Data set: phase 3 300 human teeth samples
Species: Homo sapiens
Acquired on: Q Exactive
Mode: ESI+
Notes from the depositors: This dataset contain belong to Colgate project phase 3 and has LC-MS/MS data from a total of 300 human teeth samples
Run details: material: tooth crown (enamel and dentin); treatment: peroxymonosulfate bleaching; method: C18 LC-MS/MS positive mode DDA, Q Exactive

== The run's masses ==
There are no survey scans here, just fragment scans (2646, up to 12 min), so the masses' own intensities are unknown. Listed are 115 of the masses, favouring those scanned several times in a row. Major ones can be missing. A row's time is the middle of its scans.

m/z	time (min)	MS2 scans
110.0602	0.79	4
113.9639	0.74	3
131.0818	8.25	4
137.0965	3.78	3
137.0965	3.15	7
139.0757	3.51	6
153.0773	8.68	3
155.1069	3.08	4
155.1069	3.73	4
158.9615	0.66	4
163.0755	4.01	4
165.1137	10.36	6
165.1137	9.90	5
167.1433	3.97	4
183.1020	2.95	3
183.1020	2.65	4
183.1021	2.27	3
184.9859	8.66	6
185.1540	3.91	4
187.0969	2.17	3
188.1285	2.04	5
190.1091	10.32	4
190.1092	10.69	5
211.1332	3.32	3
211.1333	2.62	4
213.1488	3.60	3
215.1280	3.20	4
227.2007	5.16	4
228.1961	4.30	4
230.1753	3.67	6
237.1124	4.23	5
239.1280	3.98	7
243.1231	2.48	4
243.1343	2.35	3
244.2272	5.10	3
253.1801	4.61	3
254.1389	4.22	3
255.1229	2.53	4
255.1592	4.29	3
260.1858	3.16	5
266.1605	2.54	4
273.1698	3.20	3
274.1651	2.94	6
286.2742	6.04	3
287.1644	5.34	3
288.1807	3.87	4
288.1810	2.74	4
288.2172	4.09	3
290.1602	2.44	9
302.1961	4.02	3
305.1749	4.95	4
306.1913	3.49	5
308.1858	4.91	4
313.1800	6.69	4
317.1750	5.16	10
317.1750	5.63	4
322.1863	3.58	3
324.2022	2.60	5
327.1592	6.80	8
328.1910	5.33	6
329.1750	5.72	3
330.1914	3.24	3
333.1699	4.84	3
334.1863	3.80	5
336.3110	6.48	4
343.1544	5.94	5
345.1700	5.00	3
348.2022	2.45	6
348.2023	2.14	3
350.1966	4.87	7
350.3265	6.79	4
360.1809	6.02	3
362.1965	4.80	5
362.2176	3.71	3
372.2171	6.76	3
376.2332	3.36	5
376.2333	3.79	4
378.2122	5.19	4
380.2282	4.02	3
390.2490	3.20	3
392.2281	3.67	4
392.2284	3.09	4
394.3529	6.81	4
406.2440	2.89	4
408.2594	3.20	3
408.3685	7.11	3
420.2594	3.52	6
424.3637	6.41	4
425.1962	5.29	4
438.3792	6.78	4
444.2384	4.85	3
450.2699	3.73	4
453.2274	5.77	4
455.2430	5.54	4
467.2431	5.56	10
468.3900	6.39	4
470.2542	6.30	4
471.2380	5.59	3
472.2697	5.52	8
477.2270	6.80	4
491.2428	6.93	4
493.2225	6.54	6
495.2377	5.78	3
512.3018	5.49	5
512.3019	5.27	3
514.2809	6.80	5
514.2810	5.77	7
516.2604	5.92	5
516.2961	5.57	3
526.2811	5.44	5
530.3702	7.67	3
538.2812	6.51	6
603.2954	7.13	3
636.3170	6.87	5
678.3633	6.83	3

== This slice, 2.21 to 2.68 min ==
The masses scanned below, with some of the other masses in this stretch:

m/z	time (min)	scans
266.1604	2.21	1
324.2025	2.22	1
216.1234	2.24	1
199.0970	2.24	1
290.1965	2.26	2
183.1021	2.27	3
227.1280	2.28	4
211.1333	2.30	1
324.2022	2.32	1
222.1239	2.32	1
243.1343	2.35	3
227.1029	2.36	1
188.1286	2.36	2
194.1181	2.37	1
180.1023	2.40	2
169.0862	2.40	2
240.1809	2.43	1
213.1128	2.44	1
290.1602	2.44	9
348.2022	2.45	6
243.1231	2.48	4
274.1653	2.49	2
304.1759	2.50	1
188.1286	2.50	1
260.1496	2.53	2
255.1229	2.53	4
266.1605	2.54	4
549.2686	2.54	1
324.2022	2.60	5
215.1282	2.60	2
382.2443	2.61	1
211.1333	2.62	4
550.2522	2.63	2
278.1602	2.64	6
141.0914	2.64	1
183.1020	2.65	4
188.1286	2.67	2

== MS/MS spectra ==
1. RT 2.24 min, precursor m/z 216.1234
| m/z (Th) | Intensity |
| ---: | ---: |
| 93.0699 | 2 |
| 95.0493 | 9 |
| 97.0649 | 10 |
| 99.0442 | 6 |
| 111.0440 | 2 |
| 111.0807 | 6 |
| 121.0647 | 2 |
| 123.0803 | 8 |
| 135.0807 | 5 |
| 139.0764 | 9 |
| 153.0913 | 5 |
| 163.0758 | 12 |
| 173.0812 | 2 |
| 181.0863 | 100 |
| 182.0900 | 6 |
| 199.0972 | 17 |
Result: Likely formula C10H14O4 ([M+NH4]+, ion C10H18NO4+).
Peak assignments: 199.0972: C10H15O4+ (NH3 lost) | 181.0863: C10H13O3+ (H2O + NH3 lost) | 163.0758: C10H11O2+ (2 H2O + NH3 lost) | 153.0913: C9H13O2+ (CH5NO2 lost) | 139.0764: C8H11O2+ (C2H7NO2 lost) | 135.0807: C9H11O+ | 111.0807: C7H11O+ (C3H7NO3 lost) | 99.0442: C5H7O2+ (C5H11NO2 lost) | 97.0649: C6H9O+ (C4H9NO3 lost) | 95.0493: C6H7O+ (C4H11NO3 lost)
Ranked candidates for C10H14O4 [M+NH4]+: 1-(2-methyl-5-oxooxolan-2-yl)pentane-1,4-dione, CC(=O)CCC(=O)C1(C)CCC(=O)O1 15% | 5-methyl-5-[(5-oxooxolan-2-yl)methyl]oxolan-2-one, CC1(CC2CCC(=O)O2)CCC(=O)O1 3% | something else 82%

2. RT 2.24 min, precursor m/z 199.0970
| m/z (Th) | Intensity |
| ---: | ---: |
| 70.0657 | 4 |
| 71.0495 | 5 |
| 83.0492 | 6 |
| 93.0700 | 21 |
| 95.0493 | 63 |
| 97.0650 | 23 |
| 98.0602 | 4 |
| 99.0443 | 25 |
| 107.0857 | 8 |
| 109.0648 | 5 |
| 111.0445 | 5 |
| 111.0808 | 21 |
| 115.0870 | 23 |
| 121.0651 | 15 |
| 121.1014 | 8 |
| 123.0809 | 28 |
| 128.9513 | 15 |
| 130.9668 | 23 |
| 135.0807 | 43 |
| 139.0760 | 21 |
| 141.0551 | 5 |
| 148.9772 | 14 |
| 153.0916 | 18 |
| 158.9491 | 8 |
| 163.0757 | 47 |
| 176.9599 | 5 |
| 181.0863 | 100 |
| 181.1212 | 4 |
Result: Elutes with scan 1, and together they fit one molecule, C10H14O4, as [M+NH4]+ there and [M+H]+ here. The ion is then C10H15O4+.
Peak assignments: 181.0863: C10H13O3+ (H2O lost) | 163.0757: C10H11O2+ (2 H2O lost) | 153.0916: C9H13O2+ (CH2O2 lost) | 141.0551: C7H9O3+ (C3H6O lost) | 139.0760: C8H11O2+ (C2H4O2 lost) | 135.0807: C9H11O+ (CH2O2 + H2O lost) | 121.1014: C9H13+ (CH2O4 lost) | 121.0651: C8H9O+ (C2H6O3 lost) | 111.0808: C7H11O+ (C3H4O3 lost) | 111.0445: C6H7O2+ (C4H8O2 lost) | 109.0648: C7H9O+ (C3H6O3 lost) | 107.0857: C8H11+ (C2H4O4 lost) | 99.0443: C5H7O2+ (C5H8O2 lost) | 97.0650: C6H9O+ (C4H6O3 lost) | 95.0493: C6H7O+ (C4H8O3 lost) | 93.0700: C7H9+ (C3H6O4 lost) | 83.0492: C5H7O+ (C5H8O3 lost) | 71.0495: C4H7O+ (C6H8O3 lost)

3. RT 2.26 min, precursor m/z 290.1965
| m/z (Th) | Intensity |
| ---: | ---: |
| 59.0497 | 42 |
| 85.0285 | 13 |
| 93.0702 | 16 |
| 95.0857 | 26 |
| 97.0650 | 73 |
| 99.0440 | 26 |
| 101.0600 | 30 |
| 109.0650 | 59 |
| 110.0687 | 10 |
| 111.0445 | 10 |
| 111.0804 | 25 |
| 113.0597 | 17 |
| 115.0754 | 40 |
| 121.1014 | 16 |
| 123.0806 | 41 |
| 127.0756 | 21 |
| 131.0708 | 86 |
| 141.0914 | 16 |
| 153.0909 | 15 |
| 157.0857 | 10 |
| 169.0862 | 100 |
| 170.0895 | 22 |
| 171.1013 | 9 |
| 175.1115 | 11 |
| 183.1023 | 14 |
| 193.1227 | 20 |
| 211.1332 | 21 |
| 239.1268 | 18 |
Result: Likely formula C14H24O5 ([M+NH4]+, ion C14H28NO5+).
Peak assignments: 211.1332: C12H19O3+ | 193.1227: C12H17O2+ | 175.1115: C12H15O+ | 171.1013: C9H15O3+ (C5H13NO2 lost) | 157.0857: C8H13O3+ (C6H15NO2 lost) | 153.0909: C9H13O2+ | 141.0914: C8H13O2+ (C6H15NO3 lost) | 131.0708: C6H11O3+ (C8H17NO2 lost) | 127.0756: C7H11O2+ (C7H17NO3 lost) | 121.1014: C9H13+ | 115.0754: C6H11O2+ (C8H17NO3 lost) | 113.0597: C6H9O2+ (C8H19NO3 lost) | 111.0804: C7H11O+ (C7H17NO4 lost) | 111.0445: C6H7O2+ | 109.0650: C7H9O+ | 101.0600: C5H9O2+ (C9H19NO3 lost) | 99.0440: C5H7O2+ (C9H21NO3 lost) | 97.0650: C6H9O+ (C8H19NO4 lost) | 95.0857: C7H11+ (C7H17NO5 lost) | 93.0702: C7H9+ | 85.0285: C4H5O2+ | 59.0497: C3H7O+

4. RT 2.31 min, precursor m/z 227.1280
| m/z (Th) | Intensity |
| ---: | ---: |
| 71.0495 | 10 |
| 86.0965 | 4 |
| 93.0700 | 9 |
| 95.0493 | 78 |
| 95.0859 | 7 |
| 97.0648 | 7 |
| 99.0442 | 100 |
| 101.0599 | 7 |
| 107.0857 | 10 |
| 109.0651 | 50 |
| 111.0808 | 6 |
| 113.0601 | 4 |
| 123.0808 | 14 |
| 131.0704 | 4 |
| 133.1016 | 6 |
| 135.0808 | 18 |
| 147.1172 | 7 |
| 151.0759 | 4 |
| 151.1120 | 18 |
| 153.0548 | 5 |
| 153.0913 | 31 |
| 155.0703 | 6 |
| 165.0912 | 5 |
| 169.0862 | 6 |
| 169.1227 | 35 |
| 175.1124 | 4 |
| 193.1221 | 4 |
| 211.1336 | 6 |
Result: Composition C12H19O4+; not identified further.
Peak assignments: 169.1227: C10H17O2+ (C2H2O2 lost) | 169.0862: C9H13O3+ (C3H6O lost) | 165.0912: C10H13O2+ (C2H6O2 lost) | 155.0703: C8H11O3+ (C4H8O lost) | 153.0913: C9H13O2+ (C3H6O2 lost) | 153.0548: C8H9O3+ (C4H10O lost) | 151.1120: C10H15O+ (C2H4O3 lost) | 151.0759: C9H11O2+ (C3H8O2 lost) | 147.1172: C11H15+ (CH4O4 lost) | 135.0808: C9H11O+ (C3H8O3 lost) | 133.1016: C10H13+ (C2H6O4 lost) | 131.0704: C6H11O3+ (C6H8O lost) | 113.0601: C6H9O2+ (C6H10O2 lost) | 111.0808: C7H11O+ (C5H8O3 lost) | 109.0651: C7H9O+ (C5H10O3 lost) | 107.0857: C8H11+ (C4H8O4 lost) | 101.0599: C5H9O2+ (C7H10O2 lost) | 99.0442: C5H7O2+ (C7H12O2 lost) | 97.0648: C6H9O+ (C6H10O3 lost) | 95.0859: C7H11+ (C5H8O4 lost) | 95.0493: C6H7O+ (C6H12O3 lost) | 93.0700: C7H9+ (C5H10O4 lost) | 71.0495: C4H7O+ (C8H12O3 lost)

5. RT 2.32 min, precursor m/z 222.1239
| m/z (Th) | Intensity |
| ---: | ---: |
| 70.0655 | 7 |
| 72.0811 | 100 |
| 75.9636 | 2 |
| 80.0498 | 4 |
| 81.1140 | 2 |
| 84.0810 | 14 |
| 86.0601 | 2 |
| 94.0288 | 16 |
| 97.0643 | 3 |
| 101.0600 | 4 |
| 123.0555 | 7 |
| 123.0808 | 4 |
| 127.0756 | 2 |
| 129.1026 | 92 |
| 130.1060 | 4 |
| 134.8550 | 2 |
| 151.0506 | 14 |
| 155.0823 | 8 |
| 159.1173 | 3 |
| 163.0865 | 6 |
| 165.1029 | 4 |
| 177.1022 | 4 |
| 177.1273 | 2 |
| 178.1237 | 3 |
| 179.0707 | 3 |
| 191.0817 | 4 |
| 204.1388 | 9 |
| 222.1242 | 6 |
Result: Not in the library, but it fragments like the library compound (O=C(NCC(=O)N1CCCC1)Nc1ccc2ccccc2c1) offset by -76.0313 = -C6H4. (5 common, 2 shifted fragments) So [M+H]+ of C11H15N3O2. The formula is firmer than the structure.
Peak assignments: 222.1242: C11H16N3O2+ (precursor) | 155.0823: C7H11N2O2+ (C4H5N lost) | 151.0506: C7H7N2O2+ (C4H9N lost) | 129.1026: C6H13N2O+ (C5H3NO lost) | 123.0555: C6H7N2O+ (C5H9NO lost) | 84.0810: C5H10N+ (C6H6N2O2 lost) | 72.0811: C4H10N+ (C7H6N2O2 lost) | 70.0655: C4H8N+ (C7H8N2O2 lost)

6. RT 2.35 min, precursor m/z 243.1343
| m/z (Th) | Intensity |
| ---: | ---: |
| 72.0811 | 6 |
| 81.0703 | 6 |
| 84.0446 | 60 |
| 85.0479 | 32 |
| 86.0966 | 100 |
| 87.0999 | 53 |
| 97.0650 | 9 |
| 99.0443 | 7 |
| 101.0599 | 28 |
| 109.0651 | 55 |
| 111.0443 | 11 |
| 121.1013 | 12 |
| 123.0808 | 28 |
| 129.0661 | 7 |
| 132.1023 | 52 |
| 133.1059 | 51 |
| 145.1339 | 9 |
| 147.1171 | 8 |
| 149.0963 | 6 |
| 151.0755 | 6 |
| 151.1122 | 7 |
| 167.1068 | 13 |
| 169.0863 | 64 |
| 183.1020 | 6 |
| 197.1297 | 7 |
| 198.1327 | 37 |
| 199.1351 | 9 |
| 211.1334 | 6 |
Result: Likely formula C11H18N2O4 ([M+H]+, ion C11H19N2O4+).
Peak assignments: 197.1297: C10H17N2O2+ (CH2O2 lost) | 183.1020: C10H15O3+ (CH4N2O lost) | 169.0863: C9H13O3+ (C2H6N2O lost) | 167.1068: C10H15O2+ (CH4N2O2 lost) | 151.1122: C10H15O+ (CH4N2O3 lost) | 151.0755: C9H11O2+ (C2H8N2O2 lost) | 149.0963: C10H13O+ (CH6N2O3 lost) | 145.1339: C7H17N2O+ (C4H2O3 lost) | 132.1023: C6H14NO2+ (C5H5NO2 lost) | 129.0661: C5H9N2O2+ (C6H10O2 lost) | 121.1013: C9H13+ (C2H6N2O4 lost) | 111.0443: C6H7O2+ (C5H12N2O2 lost) | 109.0651: C7H9O+ (C4H10N2O3 lost) | 101.0599: C5H9O2+ (C6H10N2O2 lost) | 99.0443: C5H7O2+ (C6H12N2O2 lost) | 97.0650: C6H9O+ (C5H10N2O3 lost) | 86.0966: C5H12N+ (C6H7NO4 lost) | 84.0446: C4H6NO+ (C7H13NO3 lost) | 81.0703: C6H9+ (C5H10N2O4 lost) | 72.0811: C4H10N+ (C7H9NO4 lost)

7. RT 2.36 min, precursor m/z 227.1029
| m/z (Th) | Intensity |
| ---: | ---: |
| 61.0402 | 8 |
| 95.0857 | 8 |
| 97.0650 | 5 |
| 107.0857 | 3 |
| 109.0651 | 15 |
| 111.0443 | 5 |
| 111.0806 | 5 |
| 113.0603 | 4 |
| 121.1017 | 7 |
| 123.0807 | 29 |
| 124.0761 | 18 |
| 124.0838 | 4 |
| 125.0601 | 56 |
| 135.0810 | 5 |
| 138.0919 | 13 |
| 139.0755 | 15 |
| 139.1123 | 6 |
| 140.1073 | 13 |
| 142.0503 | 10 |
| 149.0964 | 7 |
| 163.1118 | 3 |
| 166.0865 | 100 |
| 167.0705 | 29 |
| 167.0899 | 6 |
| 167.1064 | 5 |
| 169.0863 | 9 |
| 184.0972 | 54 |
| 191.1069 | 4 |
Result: Likely formula C10H14N2O4 ([M+H]+, ion C10H15N2O4+).
Peak assignments: 184.0972: C9H14NO3+ (HNCO lost) | 169.0863: C9H13O3+ (CH2N2O lost) | 167.0705: C9H11O3+ (CH4N2O lost) | 166.0865: C9H12NO2+ (CH3NO2 lost) | 142.0503: C6H8NO3+ (C4H7NO lost) | 140.1073: C8H14NO+ (C2HNO3 lost) | 139.1123: C9H15O+ (CN2O3 lost) | 139.0755: C8H11O2+ (C2H4N2O2 lost) | 138.0919: C8H12NO+ (C2H3NO3 lost) | 135.0810: C9H11O+ (CH4N2O3 lost) | 125.0601: C7H9O2+ (C3H6N2O2 lost) | 124.0761: C7H10NO+ (C3H5NO3 lost) | 121.1017: C9H13+ (CH2N2O4 lost) | 111.0806: C7H11O+ (C3H4N2O3 lost) | 111.0443: C6H7O2+ (C4H8N2O2 lost) | 109.0651: C7H9O+ (C3H6N2O3 lost) | 97.0650: C6H9O+ (C4H6N2O3 lost) | 95.0857: C7H11+ (C3H4N2O4 lost)

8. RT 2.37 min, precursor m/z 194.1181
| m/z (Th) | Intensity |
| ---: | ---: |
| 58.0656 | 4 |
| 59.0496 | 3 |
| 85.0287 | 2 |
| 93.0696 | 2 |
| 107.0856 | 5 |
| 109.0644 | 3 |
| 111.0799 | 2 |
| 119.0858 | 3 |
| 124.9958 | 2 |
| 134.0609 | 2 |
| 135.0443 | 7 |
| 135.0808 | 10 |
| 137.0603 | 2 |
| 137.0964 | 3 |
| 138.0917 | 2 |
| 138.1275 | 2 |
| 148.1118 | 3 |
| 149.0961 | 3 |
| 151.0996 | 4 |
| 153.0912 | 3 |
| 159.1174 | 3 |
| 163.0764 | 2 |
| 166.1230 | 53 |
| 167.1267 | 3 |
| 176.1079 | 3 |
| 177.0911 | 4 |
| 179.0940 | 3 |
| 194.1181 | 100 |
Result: Likely formula C11H15NO2 ([M+H]+, ion C11H16NO2+).
Peak assignments: 194.1181: C11H16NO2+ (precursor) | 177.0911: C11H13O2+ (NH3 lost) | 176.1079: C11H14NO+ (H2O lost) | 166.1230: C10H16NO+ (CO lost) | 163.0764: C10H11O2+ (CH5N lost) | 153.0912: C9H13O2+ (C2H3N lost) | 149.0961: C10H13O+ (CH3NO lost) | 148.1118: C10H14N+ (CH2O2 lost) | 137.0964: C9H13O+ (C2H3NO lost) | 135.0808: C9H11O+ (C2H5NO lost) | 135.0443: C8H7O2+ (C3H9N lost) | 119.0858: C9H11+ (C2H5NO2 lost) | 111.0799: C7H11O+ (C4H5NO lost) | 109.0644: C7H9O+ (C4H7NO lost) | 107.0856: C8H11+ (C3H5NO2 lost) | 59.0496: C3H7O+ (C8H9NO lost) | 58.0656: C3H8N+ (C8H8O2 lost)

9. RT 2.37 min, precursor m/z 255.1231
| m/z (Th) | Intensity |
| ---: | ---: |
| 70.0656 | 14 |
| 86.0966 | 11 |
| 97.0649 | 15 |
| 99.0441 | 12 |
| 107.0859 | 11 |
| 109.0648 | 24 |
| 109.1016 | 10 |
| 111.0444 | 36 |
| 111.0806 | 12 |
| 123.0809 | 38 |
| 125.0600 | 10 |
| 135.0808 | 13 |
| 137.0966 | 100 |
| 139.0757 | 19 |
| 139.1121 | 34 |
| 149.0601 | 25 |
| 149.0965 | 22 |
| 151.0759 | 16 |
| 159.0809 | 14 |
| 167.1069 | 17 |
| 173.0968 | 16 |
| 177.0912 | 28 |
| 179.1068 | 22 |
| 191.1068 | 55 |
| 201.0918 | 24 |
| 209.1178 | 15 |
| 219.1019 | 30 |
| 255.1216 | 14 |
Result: Formula only (level 4): ion C13H19O5+; adduct uncertain.
Peak assignments: 255.1216: C13H19O5+ (precursor) | 219.1019: C13H15O3+ (2 H2O lost) | 209.1178: C12H17O3+ (CH2O2 lost) | 201.0918: C13H13O2+ (3 H2O lost) | 191.1068: C12H15O2+ (CH2O2 + H2O lost) | 179.1068: C11H15O2+ (C2H4O3 lost) | 177.0912: C11H13O2+ (C2H6O3 lost) | 173.0968: C12H13O+ | 167.1069: C10H15O2+ (C3H4O3 lost) | 159.0809: C11H11O+ | 151.0759: C9H11O2+ (C4H8O3 lost) | 149.0965: C10H13O+ (C3H6O4 lost) | 149.0601: C9H9O2+ (C4H10O3 lost) | 139.1121: C9H15O+ (C4H4O4 lost) | 139.0757: C8H11O2+ (C5H8O3 lost) | 137.0966: C9H13O+ (C4H6O4 lost) | 135.0808: C9H11O+ (C4H8O4 lost) | 125.0600: C7H9O2+ (C6H10O3 lost) | 111.0806: C7H11O+ (C6H8O4 lost) | 111.0444: C6H7O2+ (C7H12O3 lost) | 109.1016: C8H13+ (C5H6O5 lost) | 109.0648: C7H9O+ (C6H10O4 lost) | 107.0859: C8H11+ (C5H8O5 lost) | 99.0441: C5H7O2+ (C8H12O3 lost) | 97.0649: C6H9O+ (C7H10O4 lost)

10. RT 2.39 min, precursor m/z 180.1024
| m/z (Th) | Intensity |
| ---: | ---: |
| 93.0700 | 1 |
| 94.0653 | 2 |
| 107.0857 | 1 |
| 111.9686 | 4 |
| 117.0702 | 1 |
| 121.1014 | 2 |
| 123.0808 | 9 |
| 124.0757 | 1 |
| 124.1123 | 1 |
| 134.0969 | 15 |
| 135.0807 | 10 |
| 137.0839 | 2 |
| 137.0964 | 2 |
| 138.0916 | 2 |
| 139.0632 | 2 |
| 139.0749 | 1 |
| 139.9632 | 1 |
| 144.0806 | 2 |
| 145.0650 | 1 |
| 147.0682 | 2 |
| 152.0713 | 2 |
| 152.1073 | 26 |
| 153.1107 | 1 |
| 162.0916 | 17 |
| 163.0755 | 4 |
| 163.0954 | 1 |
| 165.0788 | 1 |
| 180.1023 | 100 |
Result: Likely formula C10H13NO2 ([M+H]+, ion C10H14NO2+).
Peak assignments: 180.1023: C10H14NO2+ (precursor) | 163.0755: C10H11O2+ (NH3 lost) | 162.0916: C10H12NO+ (H2O lost) | 152.1073: C9H14NO+ (CO lost) | 152.0713: C8H10NO2+ (C2H4 lost) | 144.0806: C10H10N+ (2 H2O lost) | 138.0916: C8H12NO+ (C2H2O lost) | 137.0964: C9H13O+ (HNCO lost) | 135.0807: C9H11O+ (CH3NO lost) | 134.0969: C9H12N+ (CH2O2 lost) | 124.0757: C7H10NO+ (C3H4O lost) | 121.1014: C9H13+ (CHNO2 lost) | 117.0702: C9H9+ (CH5NO2 lost) | 107.0857: C8H11+ (C2H3NO2 lost) | 94.0653: C6H8N+ (C4H6O2 lost)

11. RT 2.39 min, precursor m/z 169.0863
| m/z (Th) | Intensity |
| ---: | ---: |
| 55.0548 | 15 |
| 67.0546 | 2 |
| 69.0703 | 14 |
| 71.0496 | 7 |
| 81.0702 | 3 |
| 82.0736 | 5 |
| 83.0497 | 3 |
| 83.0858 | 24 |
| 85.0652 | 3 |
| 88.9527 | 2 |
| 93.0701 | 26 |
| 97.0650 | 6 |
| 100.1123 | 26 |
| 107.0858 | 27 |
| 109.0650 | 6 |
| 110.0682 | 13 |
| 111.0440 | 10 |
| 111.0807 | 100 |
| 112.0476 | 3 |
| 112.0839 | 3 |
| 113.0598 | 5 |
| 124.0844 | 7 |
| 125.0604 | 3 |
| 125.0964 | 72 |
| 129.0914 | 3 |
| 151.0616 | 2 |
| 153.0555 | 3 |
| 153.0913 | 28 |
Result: Composition C9H13O3+; not identified further.
Peak assignments: 125.0964: C8H13O+ (CO2 lost) | 113.0598: C6H9O2+ (C3H4O lost) | 111.0807: C7H11O+ (C2H2O2 lost) | 111.0440: C6H7O2+ (C3H6O lost) | 109.0650: C7H9O+ (C2H4O2 lost) | 107.0858: C8H11+ (CH2O3 lost) | 97.0650: C6H9O+ (C3H4O2 lost) | 93.0701: C7H9+ (C2H4O3 lost) | 83.0858: C6H11+ (C3H2O3 lost) | 71.0496: C4H7O+ (C5H6O2 lost) | 69.0703: C5H9+ (C4H4O3 lost) | 55.0548: C4H7+ (C5H6O3 lost)

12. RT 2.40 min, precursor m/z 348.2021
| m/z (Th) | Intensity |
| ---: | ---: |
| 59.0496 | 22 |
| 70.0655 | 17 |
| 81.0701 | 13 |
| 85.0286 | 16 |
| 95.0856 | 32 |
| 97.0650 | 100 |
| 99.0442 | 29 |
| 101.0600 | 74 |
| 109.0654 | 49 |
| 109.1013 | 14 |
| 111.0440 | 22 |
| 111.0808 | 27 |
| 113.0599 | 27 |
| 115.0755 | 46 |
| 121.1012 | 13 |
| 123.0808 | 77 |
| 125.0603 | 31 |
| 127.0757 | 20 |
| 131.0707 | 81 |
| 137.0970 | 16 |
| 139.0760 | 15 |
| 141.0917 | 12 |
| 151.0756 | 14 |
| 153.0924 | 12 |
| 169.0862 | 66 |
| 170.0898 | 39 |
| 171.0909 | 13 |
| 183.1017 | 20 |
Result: Likely formula C16H26O7 ([M+NH4]+, ion C16H30NO7+).
Peak assignments: 183.1017: C10H15O3+ (C6H15NO4 lost) | 169.0862: C9H13O3+ (C7H17NO4 lost) | 151.0756: C9H11O2+ | 141.0917: C8H13O2+ | 139.0760: C8H11O2+ | 137.0970: C9H13O+ | 131.0707: C6H11O3+ | 127.0757: C7H11O2+ | 125.0603: C7H9O2+ | 121.1012: C9H13+ | 115.0755: C6H11O2+ | 113.0599: C6H9O2+ | 111.0808: C7H11O+ | 111.0440: C6H7O2+ | 109.1013: C8H13+ | 109.0654: C7H9O+ | 101.0600: C5H9O2+ | 99.0442: C5H7O2+ | 97.0650: C6H9O+ | 95.0856: C7H11+ | 85.0286: C4H5O2+ | 81.0701: C6H9+ | 59.0496: C3H7O+

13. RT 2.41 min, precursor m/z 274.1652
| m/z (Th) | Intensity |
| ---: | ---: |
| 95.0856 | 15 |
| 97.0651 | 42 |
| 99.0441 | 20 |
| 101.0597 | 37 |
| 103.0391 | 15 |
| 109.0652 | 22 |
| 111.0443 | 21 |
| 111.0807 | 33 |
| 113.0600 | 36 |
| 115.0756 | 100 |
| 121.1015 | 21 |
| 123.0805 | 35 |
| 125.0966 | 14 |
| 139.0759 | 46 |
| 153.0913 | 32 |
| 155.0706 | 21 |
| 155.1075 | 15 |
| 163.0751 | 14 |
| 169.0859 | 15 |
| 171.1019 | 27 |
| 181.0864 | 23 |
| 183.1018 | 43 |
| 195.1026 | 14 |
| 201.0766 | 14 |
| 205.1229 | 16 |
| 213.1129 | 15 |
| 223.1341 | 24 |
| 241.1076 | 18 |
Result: Likely formula C13H20O5 ([M+NH4]+, ion C13H24NO5+). A better scan would help confirm this.
Peak assignments: 213.1129: C11H17O4+ (C2H7NO lost) | 201.0766: C9H13O5+ (C4H11N lost) | 195.1026: C11H15O3+ | 183.1018: C10H15O3+ (C3H9NO2 lost) | 181.0864: C10H13O3+ | 171.1019: C9H15O3+ (C4H9NO2 lost) | 169.0859: C9H13O3+ (C4H11NO2 lost) | 163.0751: C10H11O2+ | 155.1075: C9H15O2+ (C4H9NO3 lost) | 155.0706: C8H11O3+ (C5H13NO2 lost) | 153.0913: C9H13O2+ (C4H11NO3 lost) | 139.0759: C8H11O2+ (C5H13NO3 lost) | 125.0966: C8H13O+ (C5H11NO4 lost) | 121.1015: C9H13+ (C4H11NO5 lost) | 115.0756: C6H11O2+ (C7H13NO3 lost) | 113.0600: C6H9O2+ (C7H15NO3 lost) | 111.0807: C7H11O+ (C6H13NO4 lost) | 111.0443: C6H7O2+ (C7H17NO3 lost) | 109.0652: C7H9O+ (C6H15NO4 lost) | 103.0391: C4H7O3+ (C9H17NO2 lost) | 101.0597: C5H9O2+ (C8H15NO3 lost) | 99.0441: C5H7O2+ (C8H17NO3 lost) | 97.0651: C6H9O+ (C7H15NO4 lost) | 95.0856: C7H11+ (C6H13NO5 lost)
Ranked candidates for C13H20O5 [M+NH4]+: CC1CC(C)(C2OC(=O)C(C)C(O)C2C)OC1=O 33% | CC(=O)C1(C)CC2(O)CC(C)(C(C)=O)OC2(C)O1 7% | something else 60%

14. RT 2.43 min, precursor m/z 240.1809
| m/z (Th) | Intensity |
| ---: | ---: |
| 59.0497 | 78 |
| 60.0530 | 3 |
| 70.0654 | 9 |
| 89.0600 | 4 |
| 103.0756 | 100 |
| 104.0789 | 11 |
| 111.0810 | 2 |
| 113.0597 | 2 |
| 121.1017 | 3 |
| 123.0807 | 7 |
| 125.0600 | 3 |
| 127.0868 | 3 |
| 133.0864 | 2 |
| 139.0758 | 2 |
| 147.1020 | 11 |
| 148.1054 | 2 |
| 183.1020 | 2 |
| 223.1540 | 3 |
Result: [M+NH4]+ of C10H22O5, probably Tetraglyme, COCCOCCOCCOCCOC.
Peak assignments: 147.1020: C7H15O3+ from *CCOCCOCCOC | 103.0756: C5H11O2+ from *CCOCCOC | 89.0600: C4H9O2+ from *COCCOC | 59.0497: C3H7O+
Ranked candidates for C10H22O5 [M+NH4]+: Tetraglyme, COCCOCCOCCOCCOC 77% | something else 23%

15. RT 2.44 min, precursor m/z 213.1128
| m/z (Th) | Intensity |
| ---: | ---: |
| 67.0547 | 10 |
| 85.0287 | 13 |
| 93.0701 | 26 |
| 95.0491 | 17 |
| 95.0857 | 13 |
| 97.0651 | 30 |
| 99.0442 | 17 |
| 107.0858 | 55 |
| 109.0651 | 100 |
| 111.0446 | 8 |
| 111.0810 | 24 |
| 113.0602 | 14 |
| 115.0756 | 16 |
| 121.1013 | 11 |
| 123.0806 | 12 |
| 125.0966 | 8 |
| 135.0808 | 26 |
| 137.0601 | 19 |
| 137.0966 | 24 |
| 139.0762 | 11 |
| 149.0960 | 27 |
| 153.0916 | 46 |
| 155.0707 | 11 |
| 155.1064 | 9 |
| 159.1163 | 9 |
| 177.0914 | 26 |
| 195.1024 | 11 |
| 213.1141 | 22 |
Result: Composition C11H17O4+; not identified further.
Peak assignments: 213.1141: C11H17O4+ (precursor) | 195.1024: C11H15O3+ (H2O lost) | 177.0914: C11H13O2+ (2 H2O lost) | 155.1064: C9H15O2+ (C2H2O2 lost) | 155.0707: C8H11O3+ (C3H6O lost) | 153.0916: C9H13O2+ (C2H4O2 lost) | 149.0960: C10H13O+ (CH2O2 + H2O lost) | 139.0762: C8H11O2+ (C3H6O2 lost) | 137.0966: C9H13O+ (C2H4O3 lost) | 137.0601: C8H9O2+ (C3H8O2 lost) | 135.0808: C9H11O+ (C2H6O3 lost) | 125.0966: C8H13O+ (C3H4O3 lost) | 121.1013: C9H13+ (C2H4O4 lost) | 115.0756: C6H11O2+ (C5H6O2 lost) | 113.0602: C6H9O2+ (C5H8O2 lost) | 111.0810: C7H11O+ (C4H6O3 lost) | 111.0446: C6H7O2+ (C5H10O2 lost) | 109.0651: C7H9O+ (C4H8O3 lost) | 107.0858: C8H11+ (C3H6O4 lost) | 99.0442: C5H7O2+ (C6H10O2 lost) | 97.0651: C6H9O+ (C5H8O3 lost) | 95.0857: C7H11+ (C4H6O4 lost) | 95.0491: C6H7O+ (C5H10O3 lost) | 93.0701: C7H9+ (C4H8O4 lost) | 85.0287: C4H5O2+ (C7H12O2 lost) | 67.0547: C5H7+ (C6H10O4 lost)

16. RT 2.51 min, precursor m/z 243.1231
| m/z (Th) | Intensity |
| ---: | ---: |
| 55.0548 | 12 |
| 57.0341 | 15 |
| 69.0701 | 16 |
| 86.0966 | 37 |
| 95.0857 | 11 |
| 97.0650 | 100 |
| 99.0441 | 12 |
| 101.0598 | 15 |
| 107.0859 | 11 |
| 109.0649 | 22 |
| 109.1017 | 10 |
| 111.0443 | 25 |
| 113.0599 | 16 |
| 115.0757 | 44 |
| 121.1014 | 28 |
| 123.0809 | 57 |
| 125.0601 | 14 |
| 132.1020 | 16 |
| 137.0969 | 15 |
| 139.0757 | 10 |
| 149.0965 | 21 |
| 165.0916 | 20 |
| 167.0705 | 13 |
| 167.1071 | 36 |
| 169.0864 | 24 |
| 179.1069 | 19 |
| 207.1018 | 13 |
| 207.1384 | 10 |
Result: Mass differences fit 2 H2O to 207.1018, CH2O2 + H2O to 179.1069, C6H10O4 to 97.0650. By mass alone: 169.0864 C9H13O3+, 167.1071 C10H15O2+, 165.0916 C10H13O2+, 149.0965 C10H13O+, 139.0757 C8H11O2+, 137.0969 C9H13O+, 132.1020 C6H14NO2+, 125.0601 C7H9O2+, 121.1014 C9H13+, 115.0757 C6H11O2+, 113.0599 C6H9O2+, 111.0443 C6H7O2+, 109.1017 C8H13+, 109.0649 C7H9O+, 107.0859 C8H11+, 101.0598 C5H9O2+, 99.0441 C5H7O2+, 97.0650 C6H9O+, 95.0857 C7H11+, 86.0966 C5H12N+, 69.0701 C5H9+, 57.0341 C3H5O+, 55.0548 C4H7+. No confident formula. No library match.

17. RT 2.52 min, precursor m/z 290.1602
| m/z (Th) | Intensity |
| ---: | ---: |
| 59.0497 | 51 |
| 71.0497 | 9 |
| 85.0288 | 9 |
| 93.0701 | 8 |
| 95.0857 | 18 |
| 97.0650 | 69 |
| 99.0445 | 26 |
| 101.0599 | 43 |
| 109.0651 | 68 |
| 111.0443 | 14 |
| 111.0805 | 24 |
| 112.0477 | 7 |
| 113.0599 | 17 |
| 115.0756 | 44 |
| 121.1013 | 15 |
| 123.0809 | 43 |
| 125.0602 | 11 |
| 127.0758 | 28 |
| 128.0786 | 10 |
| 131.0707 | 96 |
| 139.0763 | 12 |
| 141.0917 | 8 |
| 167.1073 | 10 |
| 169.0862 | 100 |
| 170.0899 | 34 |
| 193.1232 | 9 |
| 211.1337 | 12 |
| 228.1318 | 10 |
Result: Likely formula C13H20O6 ([M+NH4]+, ion C13H24NO6+).
Peak assignments: 211.1337: C12H19O3+ (CH5NO3 lost) | 193.1232: C12H17O2+ | 169.0862: C9H13O3+ (C4H11NO3 lost) | 167.1073: C10H15O2+ (C3H9NO4 lost) | 141.0917: C8H13O2+ (C5H11NO4 lost) | 139.0763: C8H11O2+ (C5H13NO4 lost) | 131.0707: C6H11O3+ (C7H13NO3 lost) | 127.0758: C7H11O2+ (C6H13NO4 lost) | 125.0602: C7H9O2+ (C6H15NO4 lost) | 121.1013: C9H13+ (C4H11NO6 lost) | 115.0756: C6H11O2+ (C7H13NO4 lost) | 113.0599: C6H9O2+ (C7H15NO4 lost) | 111.0805: C7H11O+ (C6H13NO5 lost) | 111.0443: C6H7O2+ (C7H17NO4 lost) | 109.0651: C7H9O+ (C6H15NO5 lost) | 101.0599: C5H9O2+ (C8H15NO4 lost) | 99.0445: C5H7O2+ (C8H17NO4 lost) | 97.0650: C6H9O+ (C7H15NO5 lost) | 95.0857: C7H11+ (C6H13NO6 lost) | 93.0701: C7H9+ (C6H15NO6 lost) | 85.0288: C4H5O2+ | 71.0497: C4H7O+ | 59.0497: C3H7O+

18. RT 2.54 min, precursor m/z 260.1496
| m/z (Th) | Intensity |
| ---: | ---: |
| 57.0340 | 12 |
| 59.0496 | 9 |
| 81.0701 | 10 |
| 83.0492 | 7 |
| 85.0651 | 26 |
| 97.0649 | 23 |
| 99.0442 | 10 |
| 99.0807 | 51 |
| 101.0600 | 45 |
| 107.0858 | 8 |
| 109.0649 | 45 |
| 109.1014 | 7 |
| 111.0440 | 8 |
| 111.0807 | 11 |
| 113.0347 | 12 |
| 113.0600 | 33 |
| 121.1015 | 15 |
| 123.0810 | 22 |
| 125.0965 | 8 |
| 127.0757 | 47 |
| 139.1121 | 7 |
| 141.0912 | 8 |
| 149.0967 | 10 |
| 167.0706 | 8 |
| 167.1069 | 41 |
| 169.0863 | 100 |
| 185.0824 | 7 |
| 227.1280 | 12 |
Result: Likely formula C12H18O5 ([M+NH4]+, ion C12H22NO5+).
Peak assignments: 169.0863: C9H13O3+ (C3H9NO2 lost) | 167.1069: C10H15O2+ (C2H7NO3 lost) | 167.0706: C9H11O3+ | 149.0967: C10H13O+ | 141.0912: C8H13O2+ (C4H9NO3 lost) | 139.1121: C9H15O+ (C3H7NO4 lost) | 127.0757: C7H11O2+ (C5H11NO3 lost) | 125.0965: C8H13O+ (C4H9NO4 lost) | 121.1015: C9H13+ (C3H9NO5 lost) | 113.0600: C6H9O2+ (C6H13NO3 lost) | 111.0807: C7H11O+ (C5H11NO4 lost) | 111.0440: C6H7O2+ (C6H15NO3 lost) | 109.1014: C8H13+ (C4H9NO5 lost) | 109.0649: C7H9O+ (C5H13NO4 lost) | 107.0858: C8H11+ (C4H11NO5 lost) | 101.0600: C5H9O2+ (C7H13NO3 lost) | 99.0807: C6H11O+ (C6H11NO4 lost) | 99.0442: C5H7O2+ (C7H15NO3 lost) | 97.0649: C6H9O+ (C6H13NO4 lost) | 85.0651: C5H9O+ (C7H13NO4 lost) | 83.0492: C5H7O+ (C7H15NO4 lost) | 81.0701: C6H9+ (C6H13NO5 lost) | 59.0496: C3H7O+ | 57.0340: C3H5O+

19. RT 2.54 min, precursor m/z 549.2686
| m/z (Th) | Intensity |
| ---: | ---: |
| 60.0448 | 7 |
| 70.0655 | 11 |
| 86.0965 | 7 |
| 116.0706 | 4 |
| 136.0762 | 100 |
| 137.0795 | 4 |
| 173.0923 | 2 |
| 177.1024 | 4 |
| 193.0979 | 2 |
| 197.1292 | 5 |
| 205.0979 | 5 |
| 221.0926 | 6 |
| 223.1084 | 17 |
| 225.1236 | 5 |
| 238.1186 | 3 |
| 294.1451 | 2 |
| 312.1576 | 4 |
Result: By mass alone: 136.0762 C8H10NO+, 86.0965 C5H12N+, 70.0655 C4H8N+, 60.0448 C2H6NO+. No confident formula. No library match.

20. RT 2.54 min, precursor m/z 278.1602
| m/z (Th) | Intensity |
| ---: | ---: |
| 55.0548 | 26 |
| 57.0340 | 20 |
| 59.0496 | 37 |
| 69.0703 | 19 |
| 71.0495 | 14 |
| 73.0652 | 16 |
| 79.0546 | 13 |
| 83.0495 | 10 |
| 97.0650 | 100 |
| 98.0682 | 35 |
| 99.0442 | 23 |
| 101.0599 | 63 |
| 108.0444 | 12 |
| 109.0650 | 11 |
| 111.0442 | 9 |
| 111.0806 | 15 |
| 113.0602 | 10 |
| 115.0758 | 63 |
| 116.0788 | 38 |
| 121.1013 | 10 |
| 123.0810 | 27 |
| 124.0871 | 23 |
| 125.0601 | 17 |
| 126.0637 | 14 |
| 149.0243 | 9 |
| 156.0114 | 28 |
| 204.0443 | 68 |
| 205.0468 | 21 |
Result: Likely formula C12H20O6 ([M+NH4]+, ion C12H24NO6+).
Peak assignments: 149.0243: C8H5O3+ | 125.0601: C7H9O2+ | 121.1013: C9H13+ | 115.0758: C6H11O2+ (C6H13NO4 lost) | 113.0602: C6H9O2+ (C6H15NO4 lost) | 111.0806: C7H11O+ (C5H13NO5 lost) | 111.0442: C6H7O2+ | 109.0650: C7H9O+ | 101.0599: C5H9O2+ (C7H15NO4 lost) | 99.0442: C5H7O2+ (C7H17NO4 lost) | 97.0650: C6H9O+ (C6H15NO5 lost) | 83.0495: C5H7O+ (C7H17NO5 lost) | 79.0546: C6H7+ | 73.0652: C4H9O+ | 71.0495: C4H7O+ | 69.0703: C5H9+ | 59.0496: C3H7O+ | 57.0340: C3H5O+ | 55.0548: C4H7+

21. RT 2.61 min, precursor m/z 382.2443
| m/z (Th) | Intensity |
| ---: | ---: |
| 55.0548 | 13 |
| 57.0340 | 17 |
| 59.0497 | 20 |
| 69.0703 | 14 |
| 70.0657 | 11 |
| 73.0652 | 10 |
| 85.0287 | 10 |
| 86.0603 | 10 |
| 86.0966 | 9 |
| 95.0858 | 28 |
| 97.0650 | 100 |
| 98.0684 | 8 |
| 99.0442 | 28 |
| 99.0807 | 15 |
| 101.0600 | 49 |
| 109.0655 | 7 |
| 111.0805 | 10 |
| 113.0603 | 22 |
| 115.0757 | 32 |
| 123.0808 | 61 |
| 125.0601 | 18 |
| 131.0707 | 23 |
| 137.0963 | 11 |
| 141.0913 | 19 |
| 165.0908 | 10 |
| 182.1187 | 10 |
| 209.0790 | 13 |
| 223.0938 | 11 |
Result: Likely formula C17H32O8 ([M+NH4]+, ion C17H36NO8+).
Peak assignments: 182.1187: C10H16NO2+ | 165.0908: C10H13O2+ | 141.0913: C8H13O2+ | 137.0963: C9H13O+ | 131.0707: C6H11O3+ | 125.0601: C7H9O2+ | 115.0757: C6H11O2+ | 113.0603: C6H9O2+ | 111.0805: C7H11O+ | 109.0655: C7H9O+ | 101.0600: C5H9O2+ | 99.0807: C6H11O+ | 99.0442: C5H7O2+ | 97.0650: C6H9O+ | 95.0858: C7H11+ | 85.0287: C4H5O2+ | 73.0652: C4H9O+ | 69.0703: C5H9+ | 59.0497: C3H7O+ | 57.0340: C3H5O+ | 55.0548: C4H7+

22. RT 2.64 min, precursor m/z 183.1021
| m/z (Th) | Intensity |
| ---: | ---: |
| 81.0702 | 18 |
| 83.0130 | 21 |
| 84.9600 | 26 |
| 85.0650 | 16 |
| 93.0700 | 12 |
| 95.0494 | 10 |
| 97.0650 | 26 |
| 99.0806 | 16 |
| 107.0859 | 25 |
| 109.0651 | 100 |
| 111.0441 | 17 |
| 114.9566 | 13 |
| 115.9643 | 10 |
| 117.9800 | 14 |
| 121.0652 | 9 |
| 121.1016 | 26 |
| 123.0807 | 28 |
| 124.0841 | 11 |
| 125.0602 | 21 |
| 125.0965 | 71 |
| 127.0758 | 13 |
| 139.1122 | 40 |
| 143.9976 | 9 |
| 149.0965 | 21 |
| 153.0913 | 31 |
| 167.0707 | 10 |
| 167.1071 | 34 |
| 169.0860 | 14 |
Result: Composition C10H15O3+; not identified further.
Peak assignments: 169.0860: C9H13O3+ (CH2 lost) | 167.0707: C9H11O3+ (CH4 lost) | 153.0913: C9H13O2+ (CH2O lost) | 139.1122: C9H15O+ (CO2 lost) | 127.0758: C7H11O2+ (C3H4O lost) | 125.0965: C8H13O+ (C2H2O2 lost) | 125.0602: C7H9O2+ (C3H6O lost) | 121.1016: C9H13+ (CH2O3 lost) | 121.0652: C8H9O+ (C2H6O2 lost) | 111.0441: C6H7O2+ (C4H8O lost) | 109.0651: C7H9O+ (C3H6O2 lost) | 107.0859: C8H11+ (C2H4O3 lost) | 99.0806: C6H11O+ (C4H4O2 lost) | 97.0650: C6H9O+ (C4H6O2 lost) | 95.0494: C6H7O+ (C4H8O2 lost) | 93.0700: C7H9+ (C3H6O3 lost) | 85.0650: C5H9O+ (C5H6O2 lost) | 83.0130: C4H3O2+ (C6H12O lost) | 81.0702: C6H9+ (C4H6O3 lost)

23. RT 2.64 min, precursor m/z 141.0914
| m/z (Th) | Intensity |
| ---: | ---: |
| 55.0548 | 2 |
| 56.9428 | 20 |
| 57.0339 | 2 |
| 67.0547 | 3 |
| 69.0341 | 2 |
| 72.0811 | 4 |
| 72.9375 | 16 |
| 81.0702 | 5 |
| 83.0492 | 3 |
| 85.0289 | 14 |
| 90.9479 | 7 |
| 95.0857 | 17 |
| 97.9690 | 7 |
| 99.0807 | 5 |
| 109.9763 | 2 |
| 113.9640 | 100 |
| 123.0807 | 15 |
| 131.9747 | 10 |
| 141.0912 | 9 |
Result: Likely formula C8H12O2 ([M+H]+, ion C8H13O2+). Much of the strong signal is not assigned to this ion.

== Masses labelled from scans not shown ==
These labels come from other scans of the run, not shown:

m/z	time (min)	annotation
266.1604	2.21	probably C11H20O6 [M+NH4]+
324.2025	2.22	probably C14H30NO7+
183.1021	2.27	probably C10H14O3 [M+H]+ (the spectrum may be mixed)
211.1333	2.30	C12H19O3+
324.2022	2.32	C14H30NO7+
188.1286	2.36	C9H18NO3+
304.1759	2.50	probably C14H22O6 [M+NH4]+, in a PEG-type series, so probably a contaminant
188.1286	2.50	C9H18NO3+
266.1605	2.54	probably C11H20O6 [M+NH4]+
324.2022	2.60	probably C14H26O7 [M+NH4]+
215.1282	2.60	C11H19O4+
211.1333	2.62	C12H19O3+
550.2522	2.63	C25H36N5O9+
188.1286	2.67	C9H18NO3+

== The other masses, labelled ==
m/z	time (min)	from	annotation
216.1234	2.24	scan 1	probably C10H14O4 [M+NH4]+, in a PEG-type series, so probably a contaminant
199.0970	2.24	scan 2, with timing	probably [M+H]+ of the molecule that gives 216.1234 (C10H14O4), in a PEG-type series, so probably a contaminant
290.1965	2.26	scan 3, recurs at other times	probably C14H24O5 [M+NH4]+ (perhaps background, or a peak's tail)
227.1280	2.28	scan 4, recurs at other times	C12H19O4+ (perhaps background, or a peak's tail)
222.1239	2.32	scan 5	probably C11H15N3O2 [M+H]+
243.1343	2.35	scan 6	probably C11H18N2O4 [M+H]+
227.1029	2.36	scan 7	probably C10H14N2O4 [M+H]+
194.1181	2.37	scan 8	probably C11H15NO2 [M+H]+
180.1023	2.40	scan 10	probably C10H13NO2 [M+H]+
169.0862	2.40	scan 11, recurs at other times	C9H13O3+ (perhaps background, or a peak's tail)
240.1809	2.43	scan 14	likely Tetraglyme, C10H22O5 [M+NH4]+, usually a lab contaminant
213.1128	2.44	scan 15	C11H17O4+
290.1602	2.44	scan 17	probably C13H20O6 [M+NH4]+
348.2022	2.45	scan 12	probably C16H26O7 [M+NH4]+, in a PEG-type series, so probably a contaminant
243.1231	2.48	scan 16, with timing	probably [M+H]+ of the molecule that gives 260.1496 (C12H18O5), in a PEG-type series, so probably a contaminant
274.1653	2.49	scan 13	probably C13H20O5 [M+NH4]+
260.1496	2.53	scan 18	probably C12H18O5 [M+NH4]+, in a PEG-type series, so probably a contaminant
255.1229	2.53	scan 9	C13H19O5+
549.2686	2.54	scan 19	unassigned
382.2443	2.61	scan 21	probably C17H32O8 [M+NH4]+
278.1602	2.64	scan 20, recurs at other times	probably C12H20O6 [M+NH4]+ (perhaps background, or a peak's tail)
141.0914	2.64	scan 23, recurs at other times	probably C8H12O2 [M+H]+ (the spectrum may be mixed) (perhaps background, or a peak's tail)
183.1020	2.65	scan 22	C10H15O3+

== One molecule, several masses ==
- At 2.24 min, 2 masses probably come from one molecule, C10H14O4, in a PEG-type series, so probably a contaminant: 216.1234 [M+NH4]+ and 199.0970 [M+H]+.
- At 2.53 min, 2 masses probably come from one molecule, C12H18O5, in a PEG-type series, so probably a contaminant: 260.1496 [M+NH4]+ and 243.1231 [M+H]+.